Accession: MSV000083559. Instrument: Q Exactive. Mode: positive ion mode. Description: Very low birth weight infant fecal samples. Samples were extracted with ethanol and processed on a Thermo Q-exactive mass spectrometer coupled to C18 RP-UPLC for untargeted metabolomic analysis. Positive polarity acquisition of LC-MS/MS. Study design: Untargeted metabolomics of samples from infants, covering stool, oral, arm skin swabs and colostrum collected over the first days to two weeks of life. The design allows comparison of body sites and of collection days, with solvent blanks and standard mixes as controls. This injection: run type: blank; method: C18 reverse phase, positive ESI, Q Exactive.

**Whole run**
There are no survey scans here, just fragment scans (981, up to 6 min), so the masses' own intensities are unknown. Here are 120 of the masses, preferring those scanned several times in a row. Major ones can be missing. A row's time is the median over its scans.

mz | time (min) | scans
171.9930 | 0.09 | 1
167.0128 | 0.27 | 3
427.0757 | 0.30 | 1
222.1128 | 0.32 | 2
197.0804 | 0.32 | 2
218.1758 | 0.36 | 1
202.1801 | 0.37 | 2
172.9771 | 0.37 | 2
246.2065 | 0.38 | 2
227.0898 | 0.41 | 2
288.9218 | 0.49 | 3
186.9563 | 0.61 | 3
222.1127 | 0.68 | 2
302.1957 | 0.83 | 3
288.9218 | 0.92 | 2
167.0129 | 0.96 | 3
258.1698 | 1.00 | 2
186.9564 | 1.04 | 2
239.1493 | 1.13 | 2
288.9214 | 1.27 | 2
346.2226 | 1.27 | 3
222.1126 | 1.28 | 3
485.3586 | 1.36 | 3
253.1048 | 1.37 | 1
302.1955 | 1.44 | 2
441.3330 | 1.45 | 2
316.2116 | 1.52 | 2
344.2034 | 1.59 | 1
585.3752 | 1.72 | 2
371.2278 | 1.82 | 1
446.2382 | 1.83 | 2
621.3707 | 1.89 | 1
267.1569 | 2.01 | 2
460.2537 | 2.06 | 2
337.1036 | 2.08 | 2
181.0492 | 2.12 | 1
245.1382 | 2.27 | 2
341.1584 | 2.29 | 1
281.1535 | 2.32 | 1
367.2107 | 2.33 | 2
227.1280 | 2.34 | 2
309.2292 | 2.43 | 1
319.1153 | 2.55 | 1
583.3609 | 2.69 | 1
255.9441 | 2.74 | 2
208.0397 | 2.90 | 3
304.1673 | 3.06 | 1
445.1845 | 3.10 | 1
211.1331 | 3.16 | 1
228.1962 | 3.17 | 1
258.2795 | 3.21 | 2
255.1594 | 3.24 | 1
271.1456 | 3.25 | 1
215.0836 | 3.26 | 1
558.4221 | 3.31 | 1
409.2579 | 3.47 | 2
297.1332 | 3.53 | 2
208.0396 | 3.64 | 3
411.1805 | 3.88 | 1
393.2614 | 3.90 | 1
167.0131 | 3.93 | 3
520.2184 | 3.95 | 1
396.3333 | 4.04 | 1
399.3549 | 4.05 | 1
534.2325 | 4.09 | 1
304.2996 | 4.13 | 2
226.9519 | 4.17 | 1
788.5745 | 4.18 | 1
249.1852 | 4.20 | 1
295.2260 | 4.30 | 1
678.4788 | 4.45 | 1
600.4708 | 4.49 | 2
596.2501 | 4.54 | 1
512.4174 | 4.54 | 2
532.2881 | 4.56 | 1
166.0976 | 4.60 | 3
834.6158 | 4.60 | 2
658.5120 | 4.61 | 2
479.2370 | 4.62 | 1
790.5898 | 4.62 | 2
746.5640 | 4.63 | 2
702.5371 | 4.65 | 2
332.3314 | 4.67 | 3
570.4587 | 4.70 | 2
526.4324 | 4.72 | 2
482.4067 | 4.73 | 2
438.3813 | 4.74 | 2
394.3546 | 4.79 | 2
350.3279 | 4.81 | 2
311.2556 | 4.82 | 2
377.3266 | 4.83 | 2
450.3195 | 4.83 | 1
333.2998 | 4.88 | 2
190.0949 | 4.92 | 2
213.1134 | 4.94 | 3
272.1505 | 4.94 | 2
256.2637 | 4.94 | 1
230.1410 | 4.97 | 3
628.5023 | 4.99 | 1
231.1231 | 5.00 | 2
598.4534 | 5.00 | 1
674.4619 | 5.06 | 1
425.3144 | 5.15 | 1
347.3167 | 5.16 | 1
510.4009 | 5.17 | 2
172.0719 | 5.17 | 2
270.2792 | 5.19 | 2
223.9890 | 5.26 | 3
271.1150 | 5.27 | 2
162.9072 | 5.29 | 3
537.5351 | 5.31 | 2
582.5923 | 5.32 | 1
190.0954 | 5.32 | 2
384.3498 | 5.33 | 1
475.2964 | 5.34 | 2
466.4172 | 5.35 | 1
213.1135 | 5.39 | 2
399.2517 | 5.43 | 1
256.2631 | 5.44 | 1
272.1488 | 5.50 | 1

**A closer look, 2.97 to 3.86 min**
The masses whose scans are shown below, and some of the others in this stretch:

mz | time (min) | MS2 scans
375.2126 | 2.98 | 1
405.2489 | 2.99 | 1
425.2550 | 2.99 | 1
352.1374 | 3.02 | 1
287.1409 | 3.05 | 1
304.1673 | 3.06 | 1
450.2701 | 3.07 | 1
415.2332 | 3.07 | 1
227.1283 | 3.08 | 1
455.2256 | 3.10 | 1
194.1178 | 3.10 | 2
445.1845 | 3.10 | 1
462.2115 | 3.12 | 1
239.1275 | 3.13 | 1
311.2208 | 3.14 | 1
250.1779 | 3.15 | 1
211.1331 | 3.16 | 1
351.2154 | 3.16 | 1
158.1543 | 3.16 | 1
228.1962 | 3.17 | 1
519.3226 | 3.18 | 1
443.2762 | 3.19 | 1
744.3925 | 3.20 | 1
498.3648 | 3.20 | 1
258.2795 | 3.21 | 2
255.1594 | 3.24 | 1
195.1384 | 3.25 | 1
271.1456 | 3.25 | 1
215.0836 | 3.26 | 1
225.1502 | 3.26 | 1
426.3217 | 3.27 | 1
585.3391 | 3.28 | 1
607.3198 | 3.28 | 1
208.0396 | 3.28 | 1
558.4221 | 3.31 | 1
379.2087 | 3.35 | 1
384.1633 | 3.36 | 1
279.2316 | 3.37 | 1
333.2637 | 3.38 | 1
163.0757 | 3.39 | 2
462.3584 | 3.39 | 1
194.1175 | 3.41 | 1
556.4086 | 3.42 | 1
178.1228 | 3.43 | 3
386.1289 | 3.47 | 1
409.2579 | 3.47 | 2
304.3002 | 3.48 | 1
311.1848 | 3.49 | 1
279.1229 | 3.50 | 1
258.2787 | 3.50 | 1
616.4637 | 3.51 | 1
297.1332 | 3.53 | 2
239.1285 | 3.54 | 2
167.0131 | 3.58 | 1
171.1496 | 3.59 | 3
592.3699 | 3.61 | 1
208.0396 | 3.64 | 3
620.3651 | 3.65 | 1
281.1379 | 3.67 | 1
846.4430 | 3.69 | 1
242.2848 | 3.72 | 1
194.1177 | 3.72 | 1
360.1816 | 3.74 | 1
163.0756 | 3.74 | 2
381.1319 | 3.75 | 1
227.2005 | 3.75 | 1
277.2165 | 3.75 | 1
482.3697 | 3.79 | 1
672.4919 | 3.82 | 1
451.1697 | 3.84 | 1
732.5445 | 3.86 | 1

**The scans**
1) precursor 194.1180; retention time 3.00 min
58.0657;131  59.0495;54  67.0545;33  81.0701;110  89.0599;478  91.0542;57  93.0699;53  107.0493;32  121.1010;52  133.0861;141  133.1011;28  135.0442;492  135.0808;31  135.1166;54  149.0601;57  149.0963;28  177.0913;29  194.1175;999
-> The ion is C11H16NO2+. (p = 1.00).
Chance of each structure for C11H16NO2 [M]+: (4-carboxyphenyl)methyl-trimethylazanium, C[N+](C)(C)Cc1ccc(C(=O)O)cc1: 0.15 | other: 0.85
Assigned peaks: 58.0657: C3H8N+ | 59.0495: C3H7O+ | 67.0545: C5H7+ | 81.0701: C6H9+ | 91.0542: C7H7+ | 93.0699: C7H9+ | 107.0493: C7H7O+ (C4H9NO lost) | 121.1010: C9H13+ (C2H3NO2 lost) | 133.1011: C10H13+ (CH3NO2 lost) | 135.0442: C8H7O2+ (C3H9N lost) | 135.0808: C9H11O+ (C2H5NO lost) | 135.1166: C10H15+ (CHNO2 lost) | 149.0601: C9H9O2+ (C2H7N lost) | 149.0963: C10H13O+ (CH3NO lost) | 177.0913: C11H13O2+ (NH3 lost) | 194.1175: precursor

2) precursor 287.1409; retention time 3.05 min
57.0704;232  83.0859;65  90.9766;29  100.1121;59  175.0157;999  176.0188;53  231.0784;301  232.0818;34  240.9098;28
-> Likely formula C14H23O4P ([M+H]+, ion C14H24O4P+). (p = 0.98).
Assigned peaks: 57.0704: C4H9+ | 83.0859: C6H11+ | 175.0157: C6H8O4P+ | 231.0784: C10H16O4P+ (C4H8 lost)

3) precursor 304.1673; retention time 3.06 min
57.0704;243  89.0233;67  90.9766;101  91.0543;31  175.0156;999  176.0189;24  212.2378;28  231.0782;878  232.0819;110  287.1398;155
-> Comes out with scan 2, and the two masses fit one molecule, C14H23O4P, as [M+H]+ there and [M+NH4]+ here. The ion is then C14H27NO4P+.
Chance of each structure for C14H23O4P [M+NH4]+: dibutyl phenyl phosphate, CCCCOP(=O)(OCCCC)Oc1ccccc1: 0.10 | (2,4-ditert-butylphenyl) dihydrogen phosphate, CC(C)(C)c1ccc(OP(=O)(O)O)c(C(C)(C)C)c1: 0.09 | (3,5-ditert-butylphenyl) dihydrogen phosphate, CC(C)(C)c1cc(OP(=O)(O)O)cc(C(C)(C)C)c1: 0.05 | other: 0.76
Assigned peaks: 57.0704: C4H9+ | 175.0156: C6H8O4P+ | 231.0782: C10H16O4P+ (C4H11N lost) | 287.1398: C14H24O4P+ (NH3 lost)

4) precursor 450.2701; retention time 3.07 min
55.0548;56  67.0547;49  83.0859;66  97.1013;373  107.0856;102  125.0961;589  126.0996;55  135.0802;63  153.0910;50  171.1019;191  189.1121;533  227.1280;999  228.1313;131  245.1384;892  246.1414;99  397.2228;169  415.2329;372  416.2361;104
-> Best ion formula, uncertain: C21H40NO9+.
Assigned peaks: 55.0548: C4H7+ | 67.0547: C5H7+ | 83.0859: C6H11+ | 97.1013: C7H13+ | 107.0856: C8H11+ | 125.0961: C8H13O+ | 135.0802: C9H11O+ | 153.0910: C9H13O2+ | 171.1019: C9H15O3+ | 189.1121: C9H17O4+ | 227.1280: C12H19O4+ | 245.1384: C12H21O5+ | 397.2228: C21H33O7+ (2 H2O + NH3 lost) | 415.2329: C21H35O8+ (H2O + NH3 lost)

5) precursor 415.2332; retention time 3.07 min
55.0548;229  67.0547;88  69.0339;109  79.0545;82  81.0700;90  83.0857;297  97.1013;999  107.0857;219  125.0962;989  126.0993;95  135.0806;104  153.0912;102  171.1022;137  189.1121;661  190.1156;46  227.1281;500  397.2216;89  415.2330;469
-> The ion is C21H35O8+. (p = 0.94).
Assigned peaks: 55.0548: C4H7+ | 67.0547: C5H7+ | 69.0339: C4H5O+ | 79.0545: C6H7+ | 81.0700: C6H9+ | 83.0857: C6H11+ | 97.1013: C7H13+ | 107.0857: C8H11+ | 125.0962: C8H13O+ | 135.0806: C9H11O+ | 153.0912: C9H13O2+ | 171.1022: C9H15O3+ | 189.1121: C9H17O4+ | 227.1281: C12H19O4+ | 397.2216: C21H33O7+ (H2O lost) | 415.2330: precursor

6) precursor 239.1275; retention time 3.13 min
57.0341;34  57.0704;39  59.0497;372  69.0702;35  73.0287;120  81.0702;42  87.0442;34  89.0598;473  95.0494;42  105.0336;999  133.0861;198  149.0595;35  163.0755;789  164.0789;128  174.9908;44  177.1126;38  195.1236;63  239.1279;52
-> Likely formula C13H18O4 ([M+H]+, ion C13H19O4+). (p = 0.95).
Chance of each structure for C13H18O4 [M+H]+: 2-[2-(2-methoxyethoxy)ethoxy]-1-phenylethanone, COCCOCCOCC(=O)c1ccccc1: 0.14 | 1-(2-hydroxypropoxy)propan-2-yl benzoate, CC(O)COCC(C)OC(=O)c1ccccc1: 0.09 | other: 0.77
Assigned peaks: 59.0497: C3H7O+ | 73.0287: C3H5O2+ | 81.0702: C6H9+ | 89.0598: C4H9O2+ | 95.0494: C6H7O+ | 105.0336: C7H5O+ | 133.0861: C6H13O3+ | 163.0755: C10H11O2+ (C3H8O2 lost) | 239.1279: precursor

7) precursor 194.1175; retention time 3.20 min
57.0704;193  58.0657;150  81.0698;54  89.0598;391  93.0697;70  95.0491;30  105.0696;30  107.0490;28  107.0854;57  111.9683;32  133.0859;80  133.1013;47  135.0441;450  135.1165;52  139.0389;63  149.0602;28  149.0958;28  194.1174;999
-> The ion is C11H16NO2+. (p = 1.00).
Chance of each structure for C11H16NO2 [M]+: (4-carboxyphenyl)methyl-trimethylazanium, C[N+](C)(C)Cc1ccc(C(=O)O)cc1: 0.15 | other: 0.85
Assigned peaks: 57.0704: C4H9+ | 58.0657: C3H8N+ | 81.0698: C6H9+ | 93.0697: C7H9+ | 95.0491: C6H7O+ (C5H9NO lost) | 105.0696: C8H9+ (C3H7NO2 lost) | 107.0490: C7H7O+ (C4H9NO lost) | 107.0854: C8H11+ (C3H5NO2 lost) | 133.1013: C10H13+ (CH3NO2 lost) | 135.0441: C8H7O2+ (C3H9N lost) | 135.1165: C10H15+ (CHNO2 lost) | 149.0602: C9H9O2+ (C2H7N lost) | 149.0958: C10H13O+ (CH3NO lost) | 194.1174: precursor

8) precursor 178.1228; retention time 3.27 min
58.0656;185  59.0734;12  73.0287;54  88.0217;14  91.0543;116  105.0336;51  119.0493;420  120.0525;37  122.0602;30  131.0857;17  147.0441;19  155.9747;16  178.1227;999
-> The ion is C11H16NO+. (p = 1.00).
Chance of each structure for C11H16NO [M]+: (2-formylphenyl)methyl-trimethylazanium, C[N+](C)(C)Cc1ccccc1C=O: 0.16 | trimethyl(phenacyl)azanium, C[N+](C)(C)CC(=O)c1ccccc1: 0.09 | (3-formylphenyl)methyl-trimethylazanium, C[N+](C)(C)Cc1cccc(C=O)c1: 0.06 | other: 0.69
Assigned peaks: 58.0656: C3H8N+ | 91.0543: C7H7+ (C4H9NO lost) | 105.0336: C7H5O+ (C4H11N lost) | 119.0493: C8H7O+ (C3H9N lost) | 122.0602: C7H8NO+ (C4H8 lost) | 178.1227: precursor

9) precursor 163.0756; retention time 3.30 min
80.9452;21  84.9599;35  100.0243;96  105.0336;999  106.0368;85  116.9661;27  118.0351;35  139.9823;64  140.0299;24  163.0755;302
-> The ion is C10H11O2+. May be an in-source fragment. (p = 0.94).
Assigned peaks: 105.0336: C7H5O+ (C3H6O lost) | 163.0755: precursor

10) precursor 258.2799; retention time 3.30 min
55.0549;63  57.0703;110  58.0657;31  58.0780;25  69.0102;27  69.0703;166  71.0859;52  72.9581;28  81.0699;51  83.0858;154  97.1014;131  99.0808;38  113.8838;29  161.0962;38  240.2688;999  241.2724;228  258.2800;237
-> Likely formula C16H35NO ([M+H]+, ion C16H36NO+). (p = 0.98).
Chance of each structure for C16H35NO [M+H]+: 1-aminohexadecan-2-ol, CCCCCCCCCCCCCCC(O)CN: 0.22 | CCCCCCCCCCCCC(O)CCCN (in silico): 0.03 | other: 0.75
Assigned peaks: 55.0549: C4H7+ | 57.0703: C4H9+ | 69.0703: C5H9+ | 71.0859: C5H11+ | 81.0699: C6H9+ | 83.0858: C6H11+ | 97.1014: C7H13+ | 240.2688: C16H34N+ (H2O lost) | 258.2800: precursor

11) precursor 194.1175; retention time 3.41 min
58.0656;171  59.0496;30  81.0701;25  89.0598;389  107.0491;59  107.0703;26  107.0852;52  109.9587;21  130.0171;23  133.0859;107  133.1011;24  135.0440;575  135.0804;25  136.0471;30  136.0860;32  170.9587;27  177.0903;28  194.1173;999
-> The ion is C11H16NO2+. (p = 1.00).
Chance of each structure for C11H16NO2 [M]+: (4-carboxyphenyl)methyl-trimethylazanium, C[N+](C)(C)Cc1ccc(C(=O)O)cc1: 0.15 | other: 0.85
Assigned peaks: 58.0656: C3H8N+ | 59.0496: C3H7O+ | 81.0701: C6H9+ | 107.0491: C7H7O+ (C4H9NO lost) | 107.0852: C8H11+ (C3H5NO2 lost) | 133.1011: C10H13+ (CH3NO2 lost) | 135.0440: C8H7O2+ (C3H9N lost) | 135.0804: C9H11O+ (C2H5NO lost) | 177.0903: C11H13O2+ (NH3 lost) | 194.1173: precursor

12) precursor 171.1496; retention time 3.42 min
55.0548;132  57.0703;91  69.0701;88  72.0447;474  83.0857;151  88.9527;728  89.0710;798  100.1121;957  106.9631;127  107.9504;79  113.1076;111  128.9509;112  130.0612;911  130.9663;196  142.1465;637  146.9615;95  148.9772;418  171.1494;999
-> Likely formula C9H18N2O ([M+H]+, ion C9H19N2O+). (p = 0.93).
Assigned peaks: 55.0548: C4H7+ | 57.0703: C4H9+ | 69.0701: C5H9+ | 72.0447: C3H6NO+ (C6H13N lost) | 83.0857: C6H11+ (C3H8N2O lost) | 89.0710: C3H9N2O+ (C6H10 lost) | 100.1121: C6H14N+ (C3H5NO lost) | 113.1076: C6H13N2+ (C3H6O lost) | 171.1494: precursor

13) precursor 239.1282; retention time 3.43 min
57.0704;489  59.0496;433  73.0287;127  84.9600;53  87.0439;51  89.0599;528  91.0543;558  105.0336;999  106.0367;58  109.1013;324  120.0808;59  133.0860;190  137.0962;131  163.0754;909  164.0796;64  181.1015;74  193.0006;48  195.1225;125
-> Likely formula C13H18O4 ([M+H]+, ion C13H19O4+). (p = 0.95).
Assigned peaks: 57.0704: C4H9+ | 59.0496: C3H7O+ | 73.0287: C3H5O2+ | 87.0439: C4H7O2+ | 89.0599: C4H9O2+ | 91.0543: C7H7+ | 105.0336: C7H5O+ | 109.1013: C8H13+ | 133.0860: C6H13O3+ | 137.0962: C9H13O+ | 163.0754: C10H11O2+ (C3H8O2 lost)

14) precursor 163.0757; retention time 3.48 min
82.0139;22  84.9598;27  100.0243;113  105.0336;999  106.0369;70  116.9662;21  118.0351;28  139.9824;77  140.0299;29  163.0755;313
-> The ion is C10H11O2+. May be an in-source fragment. (p = 0.94).
Assigned peaks: 105.0336: C7H5O+ (C3H6O lost) | 163.0755: precursor

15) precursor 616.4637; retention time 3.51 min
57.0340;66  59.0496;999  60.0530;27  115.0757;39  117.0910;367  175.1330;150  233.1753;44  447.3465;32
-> [M+NH4]+ of C30H62O11, probably PPG (10), CC(O)COC(C)COC(C)COC(C)COC(C)COC(C)COC(C)COC(C)COC(C)COC(C)CO. (p = 0.81).
Chance of each structure for C30H62O11 [M+NH4]+: PPG (10), CC(O)COC(C)COC(C)COC(C)COC(C)COC(C)COC(C)COC(C)COC(C)COC(C)CO: 0.81 | CC(O)COC(C)COC(C)COC(C)COC(C)COCC(C)OCC(C)OCC(C)OCC(C)OCC(C)O: 0.06 | other: 0.13
Assigned peaks: 57.0340: C3H5O+ | 59.0496: C3H7O+ | 117.0910: C6H13O2+ | 175.1330: C9H19O3+ | 233.1753: C12H25O4+

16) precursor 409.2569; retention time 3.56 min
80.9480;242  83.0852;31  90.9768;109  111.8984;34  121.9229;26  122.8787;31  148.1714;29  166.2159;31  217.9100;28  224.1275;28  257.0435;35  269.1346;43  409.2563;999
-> The ion is C21H38NaO6+. This ion alone may not settle the call.

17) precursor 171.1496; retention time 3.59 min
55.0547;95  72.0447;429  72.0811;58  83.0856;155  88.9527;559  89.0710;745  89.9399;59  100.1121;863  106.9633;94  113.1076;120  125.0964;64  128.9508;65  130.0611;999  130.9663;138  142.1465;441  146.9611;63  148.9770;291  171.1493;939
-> Likely formula C9H18N2O ([M+H]+, ion C9H19N2O+). (p = 0.94).
Assigned peaks: 55.0547: C4H7+ | 72.0447: C3H6NO+ (C6H13N lost) | 72.0811: C4H10N+ (C5H9NO lost) | 83.0856: C6H11+ (C3H8N2O lost) | 89.0710: C3H9N2O+ (C6H10 lost) | 100.1121: C6H14N+ (C3H5NO lost) | 113.1076: C6H13N2+ (C3H6O lost) | 125.0964: C8H13O+ (CH6N2 lost) | 171.1493: precursor

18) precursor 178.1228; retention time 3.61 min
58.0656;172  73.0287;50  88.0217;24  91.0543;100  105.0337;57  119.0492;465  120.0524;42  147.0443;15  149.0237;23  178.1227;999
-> The ion is C11H16NO+. (p = 1.00).
Chance of each structure for C11H16NO [M]+: (3-formylphenyl)methyl-trimethylazanium, C[N+](C)(C)Cc1cccc(C=O)c1: 0.34 | (2-formylphenyl)methyl-trimethylazanium, C[N+](C)(C)Cc1ccccc1C=O: 0.27 | trimethyl(phenacyl)azanium, C[N+](C)(C)CC(=O)c1ccccc1: 0.16 | (4-formylphenyl)methyl-trimethylazanium, C[N+](C)(C)Cc1ccc(C=O)cc1: 0.04 | other: 0.19
Assigned peaks: 58.0656: C3H8N+ | 91.0543: C7H7+ (C4H9NO lost) | 105.0337: C7H5O+ (C4H11N lost) | 119.0492: C8H7O+ (C3H9N lost) | 178.1227: precursor

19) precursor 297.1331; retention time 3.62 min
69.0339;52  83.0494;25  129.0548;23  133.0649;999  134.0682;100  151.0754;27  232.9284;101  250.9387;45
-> Likely formula C15H20O6 ([M+H]+, ion C15H21O6+). (p = 0.86).
Assigned peaks: 69.0339: C4H5O+ | 133.0649: C9H9O+

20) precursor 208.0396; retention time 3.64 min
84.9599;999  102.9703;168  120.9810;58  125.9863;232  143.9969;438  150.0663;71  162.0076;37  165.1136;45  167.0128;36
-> Likely calcium adduct ion: CaC7H10N3O2+. (p = 0.80)

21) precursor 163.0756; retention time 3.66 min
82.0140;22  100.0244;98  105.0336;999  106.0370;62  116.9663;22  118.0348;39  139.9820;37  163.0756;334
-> The ion is C10H11O2+. May be an in-source fragment. (p = 0.98).
Assigned peaks: 105.0336: C7H5O+ (C3H6O lost) | 163.0756: precursor

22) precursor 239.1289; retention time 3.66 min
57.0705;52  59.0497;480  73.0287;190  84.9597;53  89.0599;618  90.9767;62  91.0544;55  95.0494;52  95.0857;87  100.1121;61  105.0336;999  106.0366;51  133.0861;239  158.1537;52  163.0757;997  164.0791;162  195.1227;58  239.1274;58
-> Likely formula C13H18O4 ([M+H]+, ion C13H19O4+). (p = 0.94).
Chance of each structure for C13H18O4 [M+H]+: 2-[2-(2-methoxyethoxy)ethoxy]-1-phenylethanone, COCCOCCOCC(=O)c1ccccc1: 0.14 | 1-(2-hydroxypropoxy)propan-2-yl benzoate, CC(O)COCC(C)OC(=O)c1ccccc1: 0.09 | other: 0.77
Assigned peaks: 57.0705: C4H9+ | 59.0497: C3H7O+ | 73.0287: C3H5O2+ | 89.0599: C4H9O2+ | 91.0544: C7H7+ | 95.0494: C6H7O+ | 95.0857: C7H11+ | 105.0336: C7H5O+ | 133.0861: C6H13O3+ | 163.0757: C10H11O2+ (C3H8O2 lost) | 239.1274: precursor

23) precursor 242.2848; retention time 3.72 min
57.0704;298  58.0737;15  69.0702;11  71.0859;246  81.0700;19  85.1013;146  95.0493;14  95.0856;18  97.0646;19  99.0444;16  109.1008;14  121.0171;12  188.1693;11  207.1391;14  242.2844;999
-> The ion is C16H36N+. (p = 1.00).
Assigned peaks: 57.0704: C4H9+ | 71.0859: C5H11+ | 85.1013: C6H13+ | 242.2844: precursor

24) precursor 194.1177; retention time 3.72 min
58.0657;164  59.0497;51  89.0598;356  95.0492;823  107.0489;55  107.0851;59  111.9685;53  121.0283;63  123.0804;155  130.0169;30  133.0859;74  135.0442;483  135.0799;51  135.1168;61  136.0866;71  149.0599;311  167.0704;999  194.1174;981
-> Best ion formula, uncertain: C11H16NO2+. (p = 0.87).
Assigned peaks: 58.0657: C3H8N+ | 59.0497: C3H7O+ | 95.0492: C6H7O+ (C5H9NO lost) | 107.0489: C7H7O+ (C4H9NO lost) | 107.0851: C8H11+ (C3H5NO2 lost) | 121.0283: C7H5O2+ (C4H11N lost) | 123.0804: C8H11O+ (C3H5NO lost) | 135.0442: C8H7O2+ (C3H9N lost) | 135.0799: C9H11O+ (C2H5NO lost) | 135.1168: C10H15+ (CHNO2 lost) | 149.0599: C9H9O2+ (C2H7N lost) | 194.1174: precursor

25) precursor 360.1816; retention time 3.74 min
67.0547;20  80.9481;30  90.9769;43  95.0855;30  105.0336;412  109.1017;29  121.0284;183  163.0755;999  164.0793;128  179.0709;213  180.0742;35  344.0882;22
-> [M+NH4]+ of C20H22O5; best candidate, uncertain: Di(propylene glycol) dibenzoate, CC(COCC(C)OC(=O)c1ccccc1)OC(=O)c1ccccc1. (p = 0.61). Class: Benzene and substituted derivatives.
Chance of each structure for C20H22O5 [M+NH4]+: Di(propylene glycol) dibenzoate, CC(COCC(C)OC(=O)c1ccccc1)OC(=O)c1ccccc1: 0.61 | 2-(2-benzoyloxypropoxy)propyl benzoate, CC(COC(=O)c1ccccc1)OCC(C)OC(=O)c1ccccc1: 0.14 | 2-(1-benzoyloxypropan-2-yloxy)propyl benzoate, CC(COC(=O)c1ccccc1)OC(C)COC(=O)c1ccccc1: 0.06 | 3-(3-benzoyloxypropoxy)propyl benzoate, O=C(OCCCOCCCOC(=O)c1ccccc1)c1ccccc1: 0.04 | other: 0.15
Assigned peaks: 105.0336: C7H5O+ | 121.0284: C7H5O2+ | 163.0755: C10H11O2+ | 179.0709: C10H11O3+

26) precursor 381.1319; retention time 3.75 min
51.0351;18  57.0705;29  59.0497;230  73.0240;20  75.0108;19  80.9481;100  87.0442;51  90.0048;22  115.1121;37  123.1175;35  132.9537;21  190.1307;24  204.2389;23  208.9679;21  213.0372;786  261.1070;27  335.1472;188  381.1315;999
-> Best ion formula, uncertain: C20H22NaO6+. (p = 0.62).
Assigned peaks: 59.0497: C3H7O+ | 87.0442: C4H7O2+ | 115.1121: C7H15O+ | 123.1175: C9H15+ | 213.0372: C7H10NaO6+ | 381.1315: precursor

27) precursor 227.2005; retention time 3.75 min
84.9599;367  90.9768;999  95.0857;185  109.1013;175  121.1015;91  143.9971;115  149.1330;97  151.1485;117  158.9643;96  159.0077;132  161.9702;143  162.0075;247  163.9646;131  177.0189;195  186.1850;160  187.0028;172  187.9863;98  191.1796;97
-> Likely formula C14H26O2 ([M+H]+, ion C14H27O2+). Some main peaks are unassigned, so the spectrum may be mixed.

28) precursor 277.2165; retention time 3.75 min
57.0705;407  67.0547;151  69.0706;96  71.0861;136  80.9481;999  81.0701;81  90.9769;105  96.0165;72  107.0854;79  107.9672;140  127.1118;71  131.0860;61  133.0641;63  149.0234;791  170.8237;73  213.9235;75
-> The ion is C18H29O2+. This scan alone may not settle the call. Some main peaks are unassigned, so the spectrum may be mixed.

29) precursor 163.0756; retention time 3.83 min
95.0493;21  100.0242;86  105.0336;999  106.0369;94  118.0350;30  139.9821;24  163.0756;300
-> The ion is C10H11O2+. May be an in-source fragment. (p = 1.00).
Assigned peaks: 105.0336: C7H5O+ (C3H6O lost) | 163.0756: precursor

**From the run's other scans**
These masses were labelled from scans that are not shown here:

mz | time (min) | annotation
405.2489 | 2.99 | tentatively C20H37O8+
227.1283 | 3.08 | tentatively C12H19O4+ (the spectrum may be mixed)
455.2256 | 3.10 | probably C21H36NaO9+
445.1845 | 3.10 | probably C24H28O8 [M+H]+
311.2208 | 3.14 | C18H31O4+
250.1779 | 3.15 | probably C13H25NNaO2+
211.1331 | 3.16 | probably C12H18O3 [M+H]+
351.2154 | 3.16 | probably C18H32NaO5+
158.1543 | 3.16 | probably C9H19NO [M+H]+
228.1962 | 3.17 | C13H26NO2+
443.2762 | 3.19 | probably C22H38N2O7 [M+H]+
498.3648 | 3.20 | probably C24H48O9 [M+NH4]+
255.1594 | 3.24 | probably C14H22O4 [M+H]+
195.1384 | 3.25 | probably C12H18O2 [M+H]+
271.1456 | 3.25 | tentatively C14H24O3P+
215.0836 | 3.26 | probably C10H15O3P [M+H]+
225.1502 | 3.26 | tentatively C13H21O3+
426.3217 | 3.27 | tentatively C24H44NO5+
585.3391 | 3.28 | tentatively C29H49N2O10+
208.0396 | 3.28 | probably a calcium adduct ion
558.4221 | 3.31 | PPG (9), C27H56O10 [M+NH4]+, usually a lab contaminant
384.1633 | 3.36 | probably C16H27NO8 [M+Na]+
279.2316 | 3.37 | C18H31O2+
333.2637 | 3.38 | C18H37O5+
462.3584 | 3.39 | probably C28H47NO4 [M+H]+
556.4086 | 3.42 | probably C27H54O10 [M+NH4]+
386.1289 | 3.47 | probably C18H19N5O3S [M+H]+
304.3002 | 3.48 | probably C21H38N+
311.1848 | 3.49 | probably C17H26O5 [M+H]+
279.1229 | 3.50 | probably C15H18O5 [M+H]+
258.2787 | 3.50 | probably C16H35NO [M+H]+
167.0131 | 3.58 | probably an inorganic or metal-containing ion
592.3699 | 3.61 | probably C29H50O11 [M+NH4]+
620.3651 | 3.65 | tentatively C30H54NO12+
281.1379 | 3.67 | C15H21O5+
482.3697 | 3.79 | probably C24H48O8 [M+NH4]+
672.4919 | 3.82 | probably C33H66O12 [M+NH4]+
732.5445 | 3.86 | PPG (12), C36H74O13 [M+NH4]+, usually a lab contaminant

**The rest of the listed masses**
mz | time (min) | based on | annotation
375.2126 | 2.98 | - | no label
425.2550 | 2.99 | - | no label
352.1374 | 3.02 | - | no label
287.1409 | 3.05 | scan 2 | probably C14H23O4P [M+H]+
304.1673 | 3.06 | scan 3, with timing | probably [M+NH4]+ of the molecule that gives 287.1409 (C14H23O4P)
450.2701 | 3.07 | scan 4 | tentatively C21H40NO9+
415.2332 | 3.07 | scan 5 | C21H35O8+
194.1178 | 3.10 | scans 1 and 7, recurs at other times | C11H16NO2+ (perhaps background, or a peak's tail)
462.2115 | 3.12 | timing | probably [M+NH4]+ of the molecule that gives 445.1845 (C24H28O8)
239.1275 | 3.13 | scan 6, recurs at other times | probably C13H18O4 [M+H]+ (perhaps background, or a peak's tail)
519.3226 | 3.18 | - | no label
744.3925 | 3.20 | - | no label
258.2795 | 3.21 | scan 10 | probably C16H35NO [M+H]+
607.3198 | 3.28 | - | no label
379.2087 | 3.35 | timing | probably [M+NH4]+ of the molecule that gives 384.1633 (C16H27NO8)
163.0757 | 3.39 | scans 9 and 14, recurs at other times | C10H11O2+ (perhaps background, or a peak's tail)
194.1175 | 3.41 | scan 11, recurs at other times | C11H16NO2+ (perhaps background, or a peak's tail)
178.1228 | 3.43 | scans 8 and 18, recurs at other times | C11H16NO+ (perhaps background, or a peak's tail)
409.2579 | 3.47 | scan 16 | probably C21H38NaO6+
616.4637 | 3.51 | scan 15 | likely PPG (10), C30H62O11 [M+NH4]+, usually a lab contaminant
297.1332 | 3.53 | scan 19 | probably C15H20O6 [M+H]+
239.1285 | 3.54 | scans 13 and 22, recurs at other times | probably C13H18O4 [M+H]+ (perhaps background, or a peak's tail)
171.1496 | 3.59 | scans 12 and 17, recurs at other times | probably C9H18N2O [M+H]+ (perhaps background, or a peak's tail)
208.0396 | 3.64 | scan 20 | probably a calcium adduct ion
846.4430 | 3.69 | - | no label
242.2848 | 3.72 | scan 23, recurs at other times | C16H36N+ (perhaps background, or a peak's tail)
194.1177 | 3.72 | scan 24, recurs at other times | tentatively C11H16NO2+ (perhaps background, or a peak's tail)
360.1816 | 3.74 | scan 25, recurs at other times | tentatively Di(propylene glycol) dibenzoate, C20H22O5 [M+NH4]+, usually a lab contaminant (perhaps background, or a peak's tail)
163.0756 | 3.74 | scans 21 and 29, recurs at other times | C10H11O2+ (perhaps background, or a peak's tail)
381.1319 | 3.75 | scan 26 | tentatively C20H22NaO6+
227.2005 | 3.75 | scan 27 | probably C14H26O2 [M+H]+ (the spectrum may be mixed)
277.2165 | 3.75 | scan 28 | probably C18H29O2+ (the spectrum may be mixed)
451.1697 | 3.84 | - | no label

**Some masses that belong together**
- At 3.05 min, 2 masses probably come from one molecule, C14H23O4P: 287.1409 [M+H]+ and 304.1673 [M+NH4]+.
- At 3.10 min, 2 masses probably come from one molecule, C24H28O8: 445.1845 [M+H]+ and 462.2115 [M+NH4]+.
- At 3.36 min, 2 masses probably come from one molecule, C16H27NO8: 384.1633 [M+Na]+ and 379.2087 [M+NH4]+.